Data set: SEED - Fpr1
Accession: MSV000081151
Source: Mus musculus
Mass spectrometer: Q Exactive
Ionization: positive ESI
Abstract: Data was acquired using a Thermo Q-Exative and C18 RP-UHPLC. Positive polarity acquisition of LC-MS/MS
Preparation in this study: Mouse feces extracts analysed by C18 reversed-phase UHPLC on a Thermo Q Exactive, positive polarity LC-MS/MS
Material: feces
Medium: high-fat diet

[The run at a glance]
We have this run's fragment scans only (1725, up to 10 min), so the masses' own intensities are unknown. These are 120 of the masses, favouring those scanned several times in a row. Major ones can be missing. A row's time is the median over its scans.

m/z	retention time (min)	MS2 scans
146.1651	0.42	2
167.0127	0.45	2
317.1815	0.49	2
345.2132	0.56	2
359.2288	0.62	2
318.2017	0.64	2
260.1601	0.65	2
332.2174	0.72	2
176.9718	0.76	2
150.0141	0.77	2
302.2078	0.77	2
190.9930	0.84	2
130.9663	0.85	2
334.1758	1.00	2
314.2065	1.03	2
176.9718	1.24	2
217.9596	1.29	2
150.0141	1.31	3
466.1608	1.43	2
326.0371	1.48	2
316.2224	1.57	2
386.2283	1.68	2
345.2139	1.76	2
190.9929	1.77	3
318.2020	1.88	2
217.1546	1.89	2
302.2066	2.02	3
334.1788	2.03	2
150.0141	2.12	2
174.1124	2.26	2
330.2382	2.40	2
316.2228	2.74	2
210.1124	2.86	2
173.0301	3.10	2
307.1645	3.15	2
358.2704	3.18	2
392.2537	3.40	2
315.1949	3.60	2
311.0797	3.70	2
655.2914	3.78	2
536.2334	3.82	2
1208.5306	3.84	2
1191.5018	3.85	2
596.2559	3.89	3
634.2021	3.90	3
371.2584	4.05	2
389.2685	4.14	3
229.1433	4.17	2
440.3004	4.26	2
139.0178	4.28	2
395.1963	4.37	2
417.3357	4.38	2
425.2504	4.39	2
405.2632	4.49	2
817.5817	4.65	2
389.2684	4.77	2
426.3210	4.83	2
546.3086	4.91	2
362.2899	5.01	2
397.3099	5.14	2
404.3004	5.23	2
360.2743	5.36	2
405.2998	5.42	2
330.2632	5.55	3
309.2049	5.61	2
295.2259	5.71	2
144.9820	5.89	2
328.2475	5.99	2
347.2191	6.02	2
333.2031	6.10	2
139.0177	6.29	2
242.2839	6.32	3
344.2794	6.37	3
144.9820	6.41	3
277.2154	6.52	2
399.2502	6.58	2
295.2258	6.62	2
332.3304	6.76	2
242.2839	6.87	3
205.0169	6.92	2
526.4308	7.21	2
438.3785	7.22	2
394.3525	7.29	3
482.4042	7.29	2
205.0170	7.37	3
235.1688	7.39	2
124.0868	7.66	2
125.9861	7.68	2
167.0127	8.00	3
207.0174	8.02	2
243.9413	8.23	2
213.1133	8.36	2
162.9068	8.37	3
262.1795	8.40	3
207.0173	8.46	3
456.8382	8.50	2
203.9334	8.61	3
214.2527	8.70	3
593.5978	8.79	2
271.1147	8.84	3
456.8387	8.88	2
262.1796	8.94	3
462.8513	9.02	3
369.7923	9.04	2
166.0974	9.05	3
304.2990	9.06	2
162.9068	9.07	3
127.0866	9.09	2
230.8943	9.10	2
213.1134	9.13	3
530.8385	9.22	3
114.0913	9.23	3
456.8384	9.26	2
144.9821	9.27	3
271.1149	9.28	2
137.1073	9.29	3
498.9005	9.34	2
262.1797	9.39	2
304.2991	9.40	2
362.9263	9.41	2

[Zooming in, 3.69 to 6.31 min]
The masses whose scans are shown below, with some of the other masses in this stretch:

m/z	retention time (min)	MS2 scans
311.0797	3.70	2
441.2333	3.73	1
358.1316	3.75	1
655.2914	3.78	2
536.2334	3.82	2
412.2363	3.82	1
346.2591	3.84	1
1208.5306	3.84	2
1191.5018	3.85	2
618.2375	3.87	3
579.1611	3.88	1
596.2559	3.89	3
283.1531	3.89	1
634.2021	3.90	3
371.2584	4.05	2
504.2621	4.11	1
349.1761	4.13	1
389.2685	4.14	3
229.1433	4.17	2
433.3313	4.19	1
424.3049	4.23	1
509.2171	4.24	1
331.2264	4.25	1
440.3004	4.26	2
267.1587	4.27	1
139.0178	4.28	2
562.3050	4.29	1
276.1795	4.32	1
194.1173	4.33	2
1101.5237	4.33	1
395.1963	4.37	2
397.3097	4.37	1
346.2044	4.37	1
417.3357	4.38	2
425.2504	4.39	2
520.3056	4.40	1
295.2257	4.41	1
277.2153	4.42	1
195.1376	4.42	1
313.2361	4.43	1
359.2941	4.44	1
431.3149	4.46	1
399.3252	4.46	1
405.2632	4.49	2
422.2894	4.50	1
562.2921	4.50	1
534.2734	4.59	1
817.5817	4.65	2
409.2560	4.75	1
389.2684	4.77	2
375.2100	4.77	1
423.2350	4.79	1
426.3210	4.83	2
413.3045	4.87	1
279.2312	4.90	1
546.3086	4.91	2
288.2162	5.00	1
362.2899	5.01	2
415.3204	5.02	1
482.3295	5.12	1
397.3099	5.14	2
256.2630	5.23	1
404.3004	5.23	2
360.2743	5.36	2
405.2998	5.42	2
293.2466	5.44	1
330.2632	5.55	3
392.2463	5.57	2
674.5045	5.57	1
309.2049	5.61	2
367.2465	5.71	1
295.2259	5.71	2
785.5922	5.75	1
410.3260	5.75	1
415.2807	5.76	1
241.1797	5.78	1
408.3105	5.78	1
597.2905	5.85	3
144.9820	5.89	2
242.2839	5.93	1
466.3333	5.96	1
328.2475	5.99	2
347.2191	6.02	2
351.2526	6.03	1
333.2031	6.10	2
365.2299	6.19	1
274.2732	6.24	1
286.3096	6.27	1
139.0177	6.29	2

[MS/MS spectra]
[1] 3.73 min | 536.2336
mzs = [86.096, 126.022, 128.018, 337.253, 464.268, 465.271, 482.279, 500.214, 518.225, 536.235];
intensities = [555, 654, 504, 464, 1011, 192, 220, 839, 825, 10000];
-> Losses from the precursor: H2O to 518.225, 2 H2O to 500.214. Small ions: 86.096 C5H12N+. Commonly read as 86.096 (leucine or isoleucine immonium), though other structures fit.

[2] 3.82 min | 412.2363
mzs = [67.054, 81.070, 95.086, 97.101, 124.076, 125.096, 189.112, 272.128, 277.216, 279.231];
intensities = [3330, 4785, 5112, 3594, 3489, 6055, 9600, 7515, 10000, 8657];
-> Composition C18H38NO7S+; not identified further.
Annotated peaks: 189.112 C9H17O4+; 125.096 C8H13O+; 97.101 C7H13+; 95.086 C7H11+; 81.070 C6H9+; 67.054 C5H7+

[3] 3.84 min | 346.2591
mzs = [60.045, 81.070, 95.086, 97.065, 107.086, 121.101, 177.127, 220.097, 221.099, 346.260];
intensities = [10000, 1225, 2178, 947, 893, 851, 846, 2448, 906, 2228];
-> Composition C18H36NO5+; not identified further. A better scan would help confirm this.
Annotated peaks: 346.260 C18H36NO5+ (precursor); 177.127 C12H17O+; 121.101 C9H13+; 107.086 C8H11+; 97.065 C6H9O+; 95.086 C7H11+; 81.070 C6H9+

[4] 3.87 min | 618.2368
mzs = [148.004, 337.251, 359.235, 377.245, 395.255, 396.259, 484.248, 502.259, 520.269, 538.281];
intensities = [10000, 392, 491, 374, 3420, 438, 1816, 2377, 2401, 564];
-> Tentatively 3-Sulfocholyltaurine, CC(CCC(=O)NCCS(=O)(=O)O)C1CCC2C3C(O)CC4CC(OS(=O)(=O)O)CCC4(C)C3CC(O)C12C or a related isomer (C26H45NO10S2, [M+Na]+). Class: Steroids and steroid derivatives.
Ranked candidates for C26H45NO10S2 [M+Na]+: 0.14 3-Sulfocholyltaurine, CC(CCC(=O)NCCS(=O)(=O)O)C1CCC2C3C(O)CC4CC(OS(=O)(=O)O)CCC4(C)C3CC(O)C12C; 0.09 CC(CCC(=O)NCCS(=O)(=O)O)C1CCC2C3C(OS(=O)(=O)O)CC4CC(O)CCC4(C)C3CC(O)C12C; 0.07 CC(CCC(=O)NCCS(=O)(=O)O)C1CCC2C3C(OS(=O)(=O)O)C(O)C4CC(O)CCC4(C)C3CCC12C; 0.70 other
Annotated peaks: 538.281 C26H45NNaO7S+ loss of SO3; 520.269 C26H43NNaO6S+ loss of H2O4S; 502.259 C25H42O8S+•

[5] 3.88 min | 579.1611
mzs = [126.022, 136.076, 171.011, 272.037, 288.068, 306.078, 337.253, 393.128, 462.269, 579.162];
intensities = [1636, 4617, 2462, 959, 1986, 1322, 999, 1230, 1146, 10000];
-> Ion formula probably C30H31N2O6S2+. Class: Benzene and substituted derivatives.
Annotated peaks: 579.162 C30H31N2O6S2+ (precursor); 393.128 C22H21N2O3S+; 272.037 C14H10NO3S+; 171.011 C7H7O3S+; 136.076 C8H10NO+; 126.022 C2H8NO3S+

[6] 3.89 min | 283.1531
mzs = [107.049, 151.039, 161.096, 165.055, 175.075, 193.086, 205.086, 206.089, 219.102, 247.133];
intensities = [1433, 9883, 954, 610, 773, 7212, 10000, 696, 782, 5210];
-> Ion C15H23O5+, likely [M+H]+ of C15H22O5; structure open.
Annotated peaks: 247.133 C15H19O3+ loss of 2 H2O; 219.102 C13H15O3+; 205.086 C12H13O3+; 193.086 C11H13O3+ loss of C4H10O2; 165.055 C9H9O3+; 161.096 C11H13O+; 151.039 C8H7O3+; 107.049 C7H7O+

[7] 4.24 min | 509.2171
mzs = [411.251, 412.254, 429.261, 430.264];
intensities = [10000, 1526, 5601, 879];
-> Ion C24H38NaO8S+, likely [M+Na]+ of C24H38O8S; structure open. Class: Steroids and steroid derivatives.
Ranked candidates for C24H38O8S [M+Na]+: 0.13 CC(CCC(=O)O)C1CCC2C3C(O)CC4CC(OS(=O)(=O)O)CCC4(C)C3CC(=O)C12C (in silico); 0.13 CC(CCC(=O)O)C1CCC2C3C(OS(=O)(=O)O)CC4CC(=O)CCC4(C)C3CC(O)C12C; 0.03 CC(CCC(=O)O)C1CCC2C3C(=O)CC4CC(O)CCC4(C)C3CC(OS(=O)(=O)O)C12C (in silico); 0.71 other
Annotated peaks: 429.261 C24H38NaO5+ loss of SO3; 411.251 C24H36NaO4+ loss of H2O4S

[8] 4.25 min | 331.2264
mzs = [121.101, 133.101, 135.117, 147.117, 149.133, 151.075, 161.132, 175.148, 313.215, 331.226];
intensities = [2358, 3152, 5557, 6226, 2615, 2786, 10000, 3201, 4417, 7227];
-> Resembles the [M+H-H2O]+ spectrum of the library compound (CC(CC(=O)O)C1CCC2C3CC(O)C4CC(O)CCC4(C)C3CCC12C, m/z 361.2737); the precursor differs by -C2H6. That gives C21H31O3+. The formula is firmer than the structure.
Annotated peaks: 331.226 C21H31O3+ (precursor); 313.215 C21H29O2+ loss of H2O; 175.148 C13H19+; 161.132 C12H17+; 151.075 C9H11O2+; 149.133 C11H17+; 147.117 C11H15+; 135.117 C10H15+; 133.101 C10H13+; 121.101 C9H13+

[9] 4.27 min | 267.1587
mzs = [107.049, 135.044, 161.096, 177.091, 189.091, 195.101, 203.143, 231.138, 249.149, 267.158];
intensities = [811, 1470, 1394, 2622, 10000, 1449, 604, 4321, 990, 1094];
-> Composition C15H23O4+; not identified further.
Annotated peaks: 267.158 C15H23O4+ (precursor); 249.149 C15H21O3+ loss of H2O; 231.138 C15H19O2+ loss of 2 H2O; 203.143 C14H19O+ loss of CH2O2 + H2O; 195.101 C11H15O3+ loss of C4H8O; 189.091 C12H13O2+; 177.091 C11H13O2+ loss of C4H10O2; 161.096 C11H13O+; 135.044 C8H7O2+; 107.049 C7H7O+

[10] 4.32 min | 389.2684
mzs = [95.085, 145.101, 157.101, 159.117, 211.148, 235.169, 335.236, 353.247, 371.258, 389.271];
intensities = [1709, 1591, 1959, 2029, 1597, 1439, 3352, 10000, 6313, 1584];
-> Composition C24H37O4+; not identified further. Class: Steroids and steroid derivatives.
Annotated peaks: 389.271 C24H37O4+ (precursor); 371.258 C24H35O3+ loss of H2O; 353.247 C24H33O2+ loss of 2 H2O; 335.236 C24H31O+ loss of 3 H2O; 235.169 C15H23O2+; 211.148 C16H19+; 159.117 C12H15+; 157.101 C12H13+; 145.101 C11H13+; 95.085 C7H11+

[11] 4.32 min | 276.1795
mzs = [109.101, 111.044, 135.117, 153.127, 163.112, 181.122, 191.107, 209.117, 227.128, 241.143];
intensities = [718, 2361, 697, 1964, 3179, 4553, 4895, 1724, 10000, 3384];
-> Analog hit: 4-Oxododecanedioic acid | O=C(O)CCCCCCCC(=O)CCC(=O)O | [M+NH4]+ | delta +14.0157 | +CH2. Formula C13H22O5, [M+NH4]+. Likely change: one more CH2 (methylated form or homolog). Treat the relationship as a lead only.
Annotated peaks: 241.143 C13H21O4+ loss of H2O + NH3; 227.128 C12H19O4+; 209.117 C12H17O3+; 191.107 C12H15O2+; 181.122 C11H17O2+; 163.112 C11H15O+; 153.127 C10H17O+; 135.117 C10H15+; 111.044 C6H7O2+; 109.101 C8H13+

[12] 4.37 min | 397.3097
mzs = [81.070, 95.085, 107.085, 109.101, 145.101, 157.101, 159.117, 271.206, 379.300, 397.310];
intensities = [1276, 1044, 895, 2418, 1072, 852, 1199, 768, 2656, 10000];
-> Composition C27H41O2+; not identified further. Class: Steroids and steroid derivatives.
Annotated peaks: 397.310 C27H41O2+ (precursor); 379.300 C27H39O+ loss of H2O; 271.206 C19H27O+; 159.117 C12H15+; 157.101 C12H13+; 145.101 C11H13+; 109.101 C8H13+; 107.085 C8H11+; 95.085 C7H11+; 81.070 C6H9+

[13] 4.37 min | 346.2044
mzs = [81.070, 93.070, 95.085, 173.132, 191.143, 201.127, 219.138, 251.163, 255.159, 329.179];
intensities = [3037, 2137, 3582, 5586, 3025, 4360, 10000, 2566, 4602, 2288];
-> Level 4: C17H32NO4S+.
Annotated peaks: 255.159 C14H23O4+ loss of C3H9NS; 251.163 C15H23O3+; 219.138 C14H19O2+; 201.127 C14H17O+; 191.143 C13H19O+; 173.132 C13H17+; 95.085 C7H11+; 93.070 C7H9+; 81.070 C6H9+

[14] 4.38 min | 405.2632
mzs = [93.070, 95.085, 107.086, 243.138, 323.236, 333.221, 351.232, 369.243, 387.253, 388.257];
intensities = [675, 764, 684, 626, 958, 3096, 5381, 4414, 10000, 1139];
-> Composition C24H37O5+; not identified further. Class: Steroids and steroid derivatives. Possibly formed in the source.
Annotated peaks: 387.253 C24H35O4+ loss of H2O; 369.243 C24H33O3+ loss of 2 H2O; 351.232 C24H31O2+ loss of 3 H2O; 333.221 C24H29O+; 323.236 C23H31O+; 243.138 C16H19O2+; 107.086 C8H11+; 95.085 C7H11+; 93.070 C7H9+

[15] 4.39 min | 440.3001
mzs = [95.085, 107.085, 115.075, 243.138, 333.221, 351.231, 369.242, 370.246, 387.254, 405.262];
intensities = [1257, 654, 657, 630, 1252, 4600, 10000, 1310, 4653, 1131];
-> Ion C24H42NO6+, likely [M+NH4]+ of C24H38O6; structure open. Class: Steroids and steroid derivatives.
Ranked candidates for C24H38O6 [M+NH4]+: 0.08 CC(CCC(=O)O)C1CCC2C3C(=O)C(O)C4CC(O)CCC4(C)C3CC(O)C12C; 0.05 CC(CCC(=O)O)C1CCC2C3C(O)CC4CC(O)CCC4(C)C3C(O)C(=O)C12C; 0.87 other
Annotated peaks: 405.262 C24H37O5+ loss of H2O + NH3; 387.254 C24H35O4+ loss of 2 H2O + NH3; 369.242 C24H33O3+; 351.231 C24H31O2+; 115.075 C6H11O2+; 107.085 C8H11+; 95.085 C7H11+

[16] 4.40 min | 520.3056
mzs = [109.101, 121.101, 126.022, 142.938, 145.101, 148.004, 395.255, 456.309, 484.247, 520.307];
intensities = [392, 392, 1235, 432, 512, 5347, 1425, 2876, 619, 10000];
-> Ion C27H47NNaO5S+, likely [M+Na]+ of C27H47NO5S; structure open. Class: Steroids and steroid derivatives.
Ranked candidates for C27H47NO5S [M+Na]+: 0.10 CC(CCC(=O)NCCS(=O)(=O)O)C1CCC2C1(C)CCC1C3(C)CCCCC3CC(O)C12C; 0.07 COC1CCC2(C)C(CCC3C2CCC2(C)C(C(C)CCC(=O)NCCS(=O)(=O)O)CCC32)C1 (in silico); 0.05 CC1CCC2(C)C(C1)CC(O)C1C2CCC2(C)C(C(C)CCC(=O)NCCS(=O)(=O)O)CCC12; 0.04 CC(CCCC(=O)NCCS(=O)(=O)O)C1CCC2C3CCC4CC(O)CCC4(C)C3CCC12C (in silico); 0.04 CC(CCC(=O)NCCS(=O)(=O)O)C1CCC2C3CC(C)C4CC(O)CCC4(C)C3CCC12C; 0.70 other
Annotated peaks: 520.307 C27H47NNaO5S+ (precursor); 456.309 C26H43NNaO4+ loss of CH4OS; 145.101 C11H13+; 126.022 C2H8NO3S+; 121.101 C9H13+; 109.101 C8H13+

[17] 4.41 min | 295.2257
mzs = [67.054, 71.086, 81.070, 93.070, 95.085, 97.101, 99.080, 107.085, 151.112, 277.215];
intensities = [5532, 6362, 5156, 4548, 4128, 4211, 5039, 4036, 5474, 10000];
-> Composition C18H31O3+; not identified further.
Annotated peaks: 277.215 C18H29O2+ loss of H2O; 151.112 C10H15O+; 107.085 C8H11+; 99.080 C6H11O+; 97.101 C7H13+; 95.085 C7H11+; 93.070 C7H9+; 81.070 C6H9+; 71.086 C5H11+; 67.054 C5H7+

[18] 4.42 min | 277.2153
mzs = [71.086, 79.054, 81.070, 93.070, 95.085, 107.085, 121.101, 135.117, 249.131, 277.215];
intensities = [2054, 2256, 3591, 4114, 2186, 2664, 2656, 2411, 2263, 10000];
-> Composition C18H29O2+; not identified further.
Annotated peaks: 277.215 C18H29O2+ (precursor); 135.117 C10H15+; 121.101 C9H13+; 107.085 C8H11+; 95.085 C7H11+; 93.070 C7H9+; 81.070 C6H9+; 79.054 C6H7+; 71.086 C5H11+

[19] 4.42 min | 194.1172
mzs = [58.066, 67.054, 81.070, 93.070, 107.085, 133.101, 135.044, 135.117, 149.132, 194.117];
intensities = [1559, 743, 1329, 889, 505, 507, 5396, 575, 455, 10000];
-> Composition C11H16NO2+; not identified further.
Annotated peaks: 194.117 C11H16NO2+ (precursor); 135.117 C10H15+ loss of CHNO2; 135.044 C8H7O2+ loss of C3H9N; 133.101 C10H13+ loss of CH3NO2; 107.085 C8H11+ loss of C3H5NO2; 93.070 C7H9+; 81.070 C6H9+; 67.054 C5H7+; 58.066 C3H8N+

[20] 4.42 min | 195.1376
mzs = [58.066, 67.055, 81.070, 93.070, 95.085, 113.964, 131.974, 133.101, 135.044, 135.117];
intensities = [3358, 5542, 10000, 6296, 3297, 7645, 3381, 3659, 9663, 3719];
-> Composition C12H19O2+; not identified further.
Annotated peaks: 135.117 C10H15+ loss of C2H4O2; 133.101 C10H13+ loss of C2H6O2; 95.085 C7H11+; 93.070 C7H9+; 81.070 C6H9+; 67.055 C5H7+

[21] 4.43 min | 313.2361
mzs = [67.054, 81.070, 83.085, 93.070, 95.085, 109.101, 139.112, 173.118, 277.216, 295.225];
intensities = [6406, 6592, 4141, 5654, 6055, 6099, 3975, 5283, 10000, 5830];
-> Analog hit: FA 18:2;O3 | [M+H-H2O]+ | delta +2.0157 | +H2. Ion formula C18H33O4+. Likely change: two more hydrogens (a reduced form). The scaffold is a hypothesis.
Annotated peaks: 277.216 C18H29O2+ loss of 2 H2O; 139.112 C9H15O+; 109.101 C8H13+; 95.085 C7H11+; 93.070 C7H9+; 83.085 C6H11+; 81.070 C6H9+; 67.054 C5H7+

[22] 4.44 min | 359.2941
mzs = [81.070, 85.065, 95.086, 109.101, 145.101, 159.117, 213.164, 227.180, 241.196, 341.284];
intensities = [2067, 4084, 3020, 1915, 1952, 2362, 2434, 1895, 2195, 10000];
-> Composition C24H39O2+; not identified further. Class: Steroids and steroid derivatives.
Annotated peaks: 341.284 C24H37O+ loss of H2O; 241.196 C18H25+; 227.180 C17H23+; 213.164 C16H21+; 159.117 C12H15+; 145.101 C11H13+; 109.101 C8H13+; 95.086 C7H11+; 85.065 C5H9O+; 81.070 C6H9+

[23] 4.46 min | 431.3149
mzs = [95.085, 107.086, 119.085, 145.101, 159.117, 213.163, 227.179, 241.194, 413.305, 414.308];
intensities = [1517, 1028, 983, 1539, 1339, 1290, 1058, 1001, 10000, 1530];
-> Composition C27H43O4+; not identified further. Class: Steroids and steroid derivatives.
Annotated peaks: 413.305 C27H41O3+ loss of H2O; 241.194 C18H25+; 227.179 C17H23+; 213.163 C16H21+; 159.117 C12H15+; 145.101 C11H13+; 119.085 C9H11+; 107.086 C8H11+; 95.085 C7H11+

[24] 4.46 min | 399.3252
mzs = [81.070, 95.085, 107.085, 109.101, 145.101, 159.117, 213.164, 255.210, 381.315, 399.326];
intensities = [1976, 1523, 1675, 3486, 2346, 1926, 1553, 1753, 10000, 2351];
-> Composition C27H43O2+; not identified further. Class: Steroids and steroid derivatives.
Annotated peaks: 399.326 C27H43O2+ (precursor); 381.315 C27H41O+ loss of H2O; 255.210 C19H27+; 213.164 C16H21+; 159.117 C12H15+; 145.101 C11H13+; 109.101 C8H13+; 107.085 C8H11+; 95.085 C7H11+; 81.070 C6H9+

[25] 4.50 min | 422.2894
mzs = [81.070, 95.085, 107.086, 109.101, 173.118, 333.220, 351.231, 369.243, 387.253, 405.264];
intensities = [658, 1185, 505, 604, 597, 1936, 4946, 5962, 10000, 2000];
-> Tentatively 3a-7,12-diketo-cholanic-acid, CC(CCC(=O)O)C1CCC2C3C(=O)CC4CC(O)CCC4(C)C3CC(=O)C12C or a related isomer (C24H36O5, [M+NH4]+). Class: Steroids and steroid derivatives.
Ranked candidates for C24H36O5 [M+NH4]+: 0.44 3a-7,12-diketo-cholanic-acid, CC(CCC(=O)O)C1CCC2C3C(=O)CC4CC(O)CCC4(C)C3CC(=O)C12C; 0.56 other
Annotated peaks: 405.264 C24H37O5+ loss of NH3; 387.253 C24H35O4+ loss of H2O + NH3; 369.243 C24H33O3+ loss of 2 H2O + NH3; 351.231 C24H31O2+; 333.220 C24H29O+; 173.118 C9H17O3+; 109.101 C8H13+; 107.086 C8H11+; 95.085 C7H11+; 81.070 C6H9+

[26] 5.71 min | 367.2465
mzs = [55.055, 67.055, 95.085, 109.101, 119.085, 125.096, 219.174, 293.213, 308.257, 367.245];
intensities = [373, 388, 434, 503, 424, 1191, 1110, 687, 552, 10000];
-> Small ions: 125.096 C8H13O+, 119.085 C9H11+, 109.101 C8H13+, 95.085 C7H11+, 67.055 C5H7+, 55.055 C4H7+.

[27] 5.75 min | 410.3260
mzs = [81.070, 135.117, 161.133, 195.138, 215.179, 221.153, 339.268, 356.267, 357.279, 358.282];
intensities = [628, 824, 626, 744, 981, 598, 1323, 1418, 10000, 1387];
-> Likely Deoxycholic acid, CC(CCC(=O)O)C1CCC2C3CCC4CC(O)CCC4(C)C3CC(O)C12C or a close isomer (C24H40O4, [M+NH4]+). Class: Steroids and steroid derivatives.
Ranked candidates for C24H40O4 [M+NH4]+: 0.41 Deoxycholic acid, CC(CCC(=O)O)C1CCC2C3CCC4CC(O)CCC4(C)C3CC(O)C12C; 0.08 Hyodeoxycholic acid, CC(CCC(=O)O)C1CCC2C3CC(O)C4CC(O)CCC4(C)C3CCC12C; 0.08 ChenoDeoxyCholic acid, CC(CCC(=O)O)C1CCC2C3C(O)CC4CC(O)CCC4(C)C3CCC12C; 0.04 CC(CCC(=O)O)C1CCC2C3CCC4CC(O)CCC4(C)C3C(O)CC12C; 0.04 11beta,12beta-Dihydroxy-5beta-cholan-24-oic Acid, CC(CCC(=O)O)C1CCC2C3CCC4CCCCC4(C)C3C(O)C(O)C12C; 0.35 other
Annotated peaks: 357.279 C24H37O2+ loss of 2 H2O + NH3; 339.268 C24H35O+; 221.153 C14H21O2+; 215.179 C16H23+; 195.138 C12H19O2+; 161.133 C12H17+; 135.117 C10H15+; 81.070 C6H9+

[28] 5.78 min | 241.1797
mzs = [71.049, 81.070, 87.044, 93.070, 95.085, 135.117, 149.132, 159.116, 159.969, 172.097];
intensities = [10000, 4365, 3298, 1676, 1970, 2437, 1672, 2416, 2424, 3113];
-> Ion C14H25O3+, likely [M+H]+ of C14H24O3; structure open.
Ranked candidates for C14H24O3 [M+H]+: 0.20 methyl 12-methoxydodeca-9,11-dienoate, COC=CC=CCCCCCCCC(=O)OC; 0.80 other
Annotated peaks: 159.116 C12H15+; 149.132 C11H17+ loss of C3H8O3; 135.117 C10H15+; 95.085 C7H11+; 93.070 C7H9+; 87.044 C4H7O2+; 81.070 C6H9+; 71.049 C4H7O+

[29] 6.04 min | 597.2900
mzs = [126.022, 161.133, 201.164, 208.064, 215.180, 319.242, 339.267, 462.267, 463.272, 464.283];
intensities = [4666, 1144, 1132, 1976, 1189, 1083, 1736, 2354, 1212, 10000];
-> Small ions: 161.133 C12H17+.

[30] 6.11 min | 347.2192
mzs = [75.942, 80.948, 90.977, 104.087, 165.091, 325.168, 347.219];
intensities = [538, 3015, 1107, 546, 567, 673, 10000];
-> Ion formula probably C19H32NaO4+. Another ion of the same compound would help confirm this.

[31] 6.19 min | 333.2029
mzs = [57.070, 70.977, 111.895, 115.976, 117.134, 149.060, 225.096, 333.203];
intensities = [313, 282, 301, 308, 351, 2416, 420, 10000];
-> Ion formula probably C18H30NaO4+. Another ion of the same compound would help confirm this.
Annotated peaks: 333.203 C18H30NaO4+ (precursor); 149.060 C9H9O2+; 57.070 C4H9+

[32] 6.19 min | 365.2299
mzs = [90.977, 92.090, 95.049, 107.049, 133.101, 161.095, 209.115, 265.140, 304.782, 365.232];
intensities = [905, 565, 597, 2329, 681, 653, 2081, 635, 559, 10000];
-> Small ions: 133.101 C10H13+, 107.049 C7H7O+, 95.049 C6H7O+.

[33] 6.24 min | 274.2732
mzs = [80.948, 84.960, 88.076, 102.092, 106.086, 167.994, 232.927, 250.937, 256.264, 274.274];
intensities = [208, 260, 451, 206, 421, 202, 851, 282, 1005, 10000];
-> Composition C16H36NO2+; not identified further. A better scan would help confirm this.
Annotated peaks: 274.274 C16H36NO2+ (precursor); 256.264 C16H34NO+ loss of H2O; 106.086 C4H12NO2+; 102.092 C5H12NO+; 88.076 C4H10NO+

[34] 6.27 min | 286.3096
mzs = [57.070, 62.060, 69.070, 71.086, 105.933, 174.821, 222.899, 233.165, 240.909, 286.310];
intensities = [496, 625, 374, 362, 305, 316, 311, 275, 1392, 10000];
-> Small ions: 71.086 C5H11+, 69.070 C5H9+, 62.060 C2H8NO+, 57.070 C4H9+.

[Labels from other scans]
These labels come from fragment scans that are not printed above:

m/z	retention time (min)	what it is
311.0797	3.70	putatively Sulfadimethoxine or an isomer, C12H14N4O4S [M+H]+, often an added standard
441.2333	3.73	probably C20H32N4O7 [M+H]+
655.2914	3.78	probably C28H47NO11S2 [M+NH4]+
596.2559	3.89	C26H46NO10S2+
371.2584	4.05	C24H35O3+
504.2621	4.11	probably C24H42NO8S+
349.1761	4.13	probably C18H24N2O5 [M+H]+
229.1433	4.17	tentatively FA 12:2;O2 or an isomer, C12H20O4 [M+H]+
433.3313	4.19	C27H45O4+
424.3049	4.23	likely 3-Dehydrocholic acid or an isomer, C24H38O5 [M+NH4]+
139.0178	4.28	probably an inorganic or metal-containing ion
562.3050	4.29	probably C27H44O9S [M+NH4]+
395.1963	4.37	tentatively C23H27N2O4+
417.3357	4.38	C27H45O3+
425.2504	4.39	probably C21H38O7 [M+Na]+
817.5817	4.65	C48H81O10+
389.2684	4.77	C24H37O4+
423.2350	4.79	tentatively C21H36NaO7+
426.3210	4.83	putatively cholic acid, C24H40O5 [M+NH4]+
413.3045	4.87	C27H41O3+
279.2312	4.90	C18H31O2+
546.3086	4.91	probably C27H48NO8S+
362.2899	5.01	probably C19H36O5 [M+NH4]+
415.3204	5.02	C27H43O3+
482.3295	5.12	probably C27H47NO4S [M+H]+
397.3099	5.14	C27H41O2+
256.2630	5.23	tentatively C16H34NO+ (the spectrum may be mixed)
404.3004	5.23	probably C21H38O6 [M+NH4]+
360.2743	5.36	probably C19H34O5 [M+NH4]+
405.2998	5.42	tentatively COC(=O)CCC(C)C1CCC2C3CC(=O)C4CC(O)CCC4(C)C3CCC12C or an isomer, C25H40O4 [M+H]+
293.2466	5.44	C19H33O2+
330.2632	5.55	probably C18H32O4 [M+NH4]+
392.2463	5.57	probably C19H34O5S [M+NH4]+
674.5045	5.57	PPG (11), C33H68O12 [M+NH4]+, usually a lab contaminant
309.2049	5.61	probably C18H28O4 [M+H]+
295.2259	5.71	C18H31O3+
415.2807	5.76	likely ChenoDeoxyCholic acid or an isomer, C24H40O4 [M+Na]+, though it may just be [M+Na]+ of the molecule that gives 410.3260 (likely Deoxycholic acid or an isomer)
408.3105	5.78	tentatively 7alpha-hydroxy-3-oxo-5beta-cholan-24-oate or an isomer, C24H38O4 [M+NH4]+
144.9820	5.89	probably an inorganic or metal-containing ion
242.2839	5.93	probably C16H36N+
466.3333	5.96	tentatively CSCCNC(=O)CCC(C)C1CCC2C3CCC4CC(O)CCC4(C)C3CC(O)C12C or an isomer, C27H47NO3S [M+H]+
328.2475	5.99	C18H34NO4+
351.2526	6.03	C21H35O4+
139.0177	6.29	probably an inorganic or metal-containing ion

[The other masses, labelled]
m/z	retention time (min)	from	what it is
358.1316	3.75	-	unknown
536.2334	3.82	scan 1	unknown
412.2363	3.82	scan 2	C18H38NO7S+
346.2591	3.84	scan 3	probably C18H36NO5+
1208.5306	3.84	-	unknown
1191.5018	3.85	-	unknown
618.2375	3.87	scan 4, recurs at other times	tentatively 3-Sulfocholyltaurine or an isomer, C26H45NO10S2 [M+Na]+ (perhaps background, or a peak's tail)
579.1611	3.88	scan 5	tentatively C30H31N2O6S2+
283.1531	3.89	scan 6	probably C15H22O5 [M+H]+
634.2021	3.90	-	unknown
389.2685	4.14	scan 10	C24H37O4+
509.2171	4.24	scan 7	probably C24H38O8S [M+Na]+
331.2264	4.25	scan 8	C21H31O3+
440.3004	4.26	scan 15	probably C24H38O6 [M+NH4]+
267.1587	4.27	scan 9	C15H23O4+
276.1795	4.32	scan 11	probably C13H22O5 [M+NH4]+
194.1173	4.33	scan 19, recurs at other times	C11H16NO2+ (perhaps background, or a peak's tail)
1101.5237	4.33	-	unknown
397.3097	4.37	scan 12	C27H41O2+
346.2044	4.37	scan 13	C17H32NO4S+
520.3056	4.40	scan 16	probably C27H47NO5S [M+Na]+
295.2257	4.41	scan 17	C18H31O3+
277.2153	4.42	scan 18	C18H29O2+
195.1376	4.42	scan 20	C12H19O2+
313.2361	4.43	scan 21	C18H33O4+
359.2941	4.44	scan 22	C24H39O2+
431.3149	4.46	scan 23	C27H43O4+
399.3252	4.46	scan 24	C27H43O2+
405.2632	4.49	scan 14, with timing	probably [M+H]+ of the molecule that gives 422.2894 (tentatively 3a-7,12-diketo-cholanic-acid or an isomer)
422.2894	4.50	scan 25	tentatively 3a-7,12-diketo-cholanic-acid or an isomer, C24H36O5 [M+NH4]+
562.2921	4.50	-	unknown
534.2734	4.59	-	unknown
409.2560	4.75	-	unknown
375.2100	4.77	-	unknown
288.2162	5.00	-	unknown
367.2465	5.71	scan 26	unknown
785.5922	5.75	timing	probably [2M+H]+ of the molecule that gives 410.3260 (likely Deoxycholic acid or an isomer)
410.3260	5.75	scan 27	likely Deoxycholic acid or an isomer, C24H40O4 [M+NH4]+
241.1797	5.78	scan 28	probably C14H24O3 [M+H]+
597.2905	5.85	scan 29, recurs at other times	unknown (perhaps background, or a peak's tail)
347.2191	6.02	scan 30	tentatively C19H32NaO4+
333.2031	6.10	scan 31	tentatively C18H30NaO4+
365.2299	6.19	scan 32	unknown
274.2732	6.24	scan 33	probably C16H36NO2+
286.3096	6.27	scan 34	unknown

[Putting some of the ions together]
- At 4.50 min, 2 masses probably come from one molecule, tentatively 3a-7,12-diketo-cholanic-acid or an isomer (C24H36O5): 422.2894 [M+NH4]+ and 405.2632 [M+H]+.
- At 5.75 min, 2 masses probably come from one molecule, likely Deoxycholic acid or an isomer (C24H40O4): 410.3260 [M+NH4]+ and 785.5922 [2M+H]+.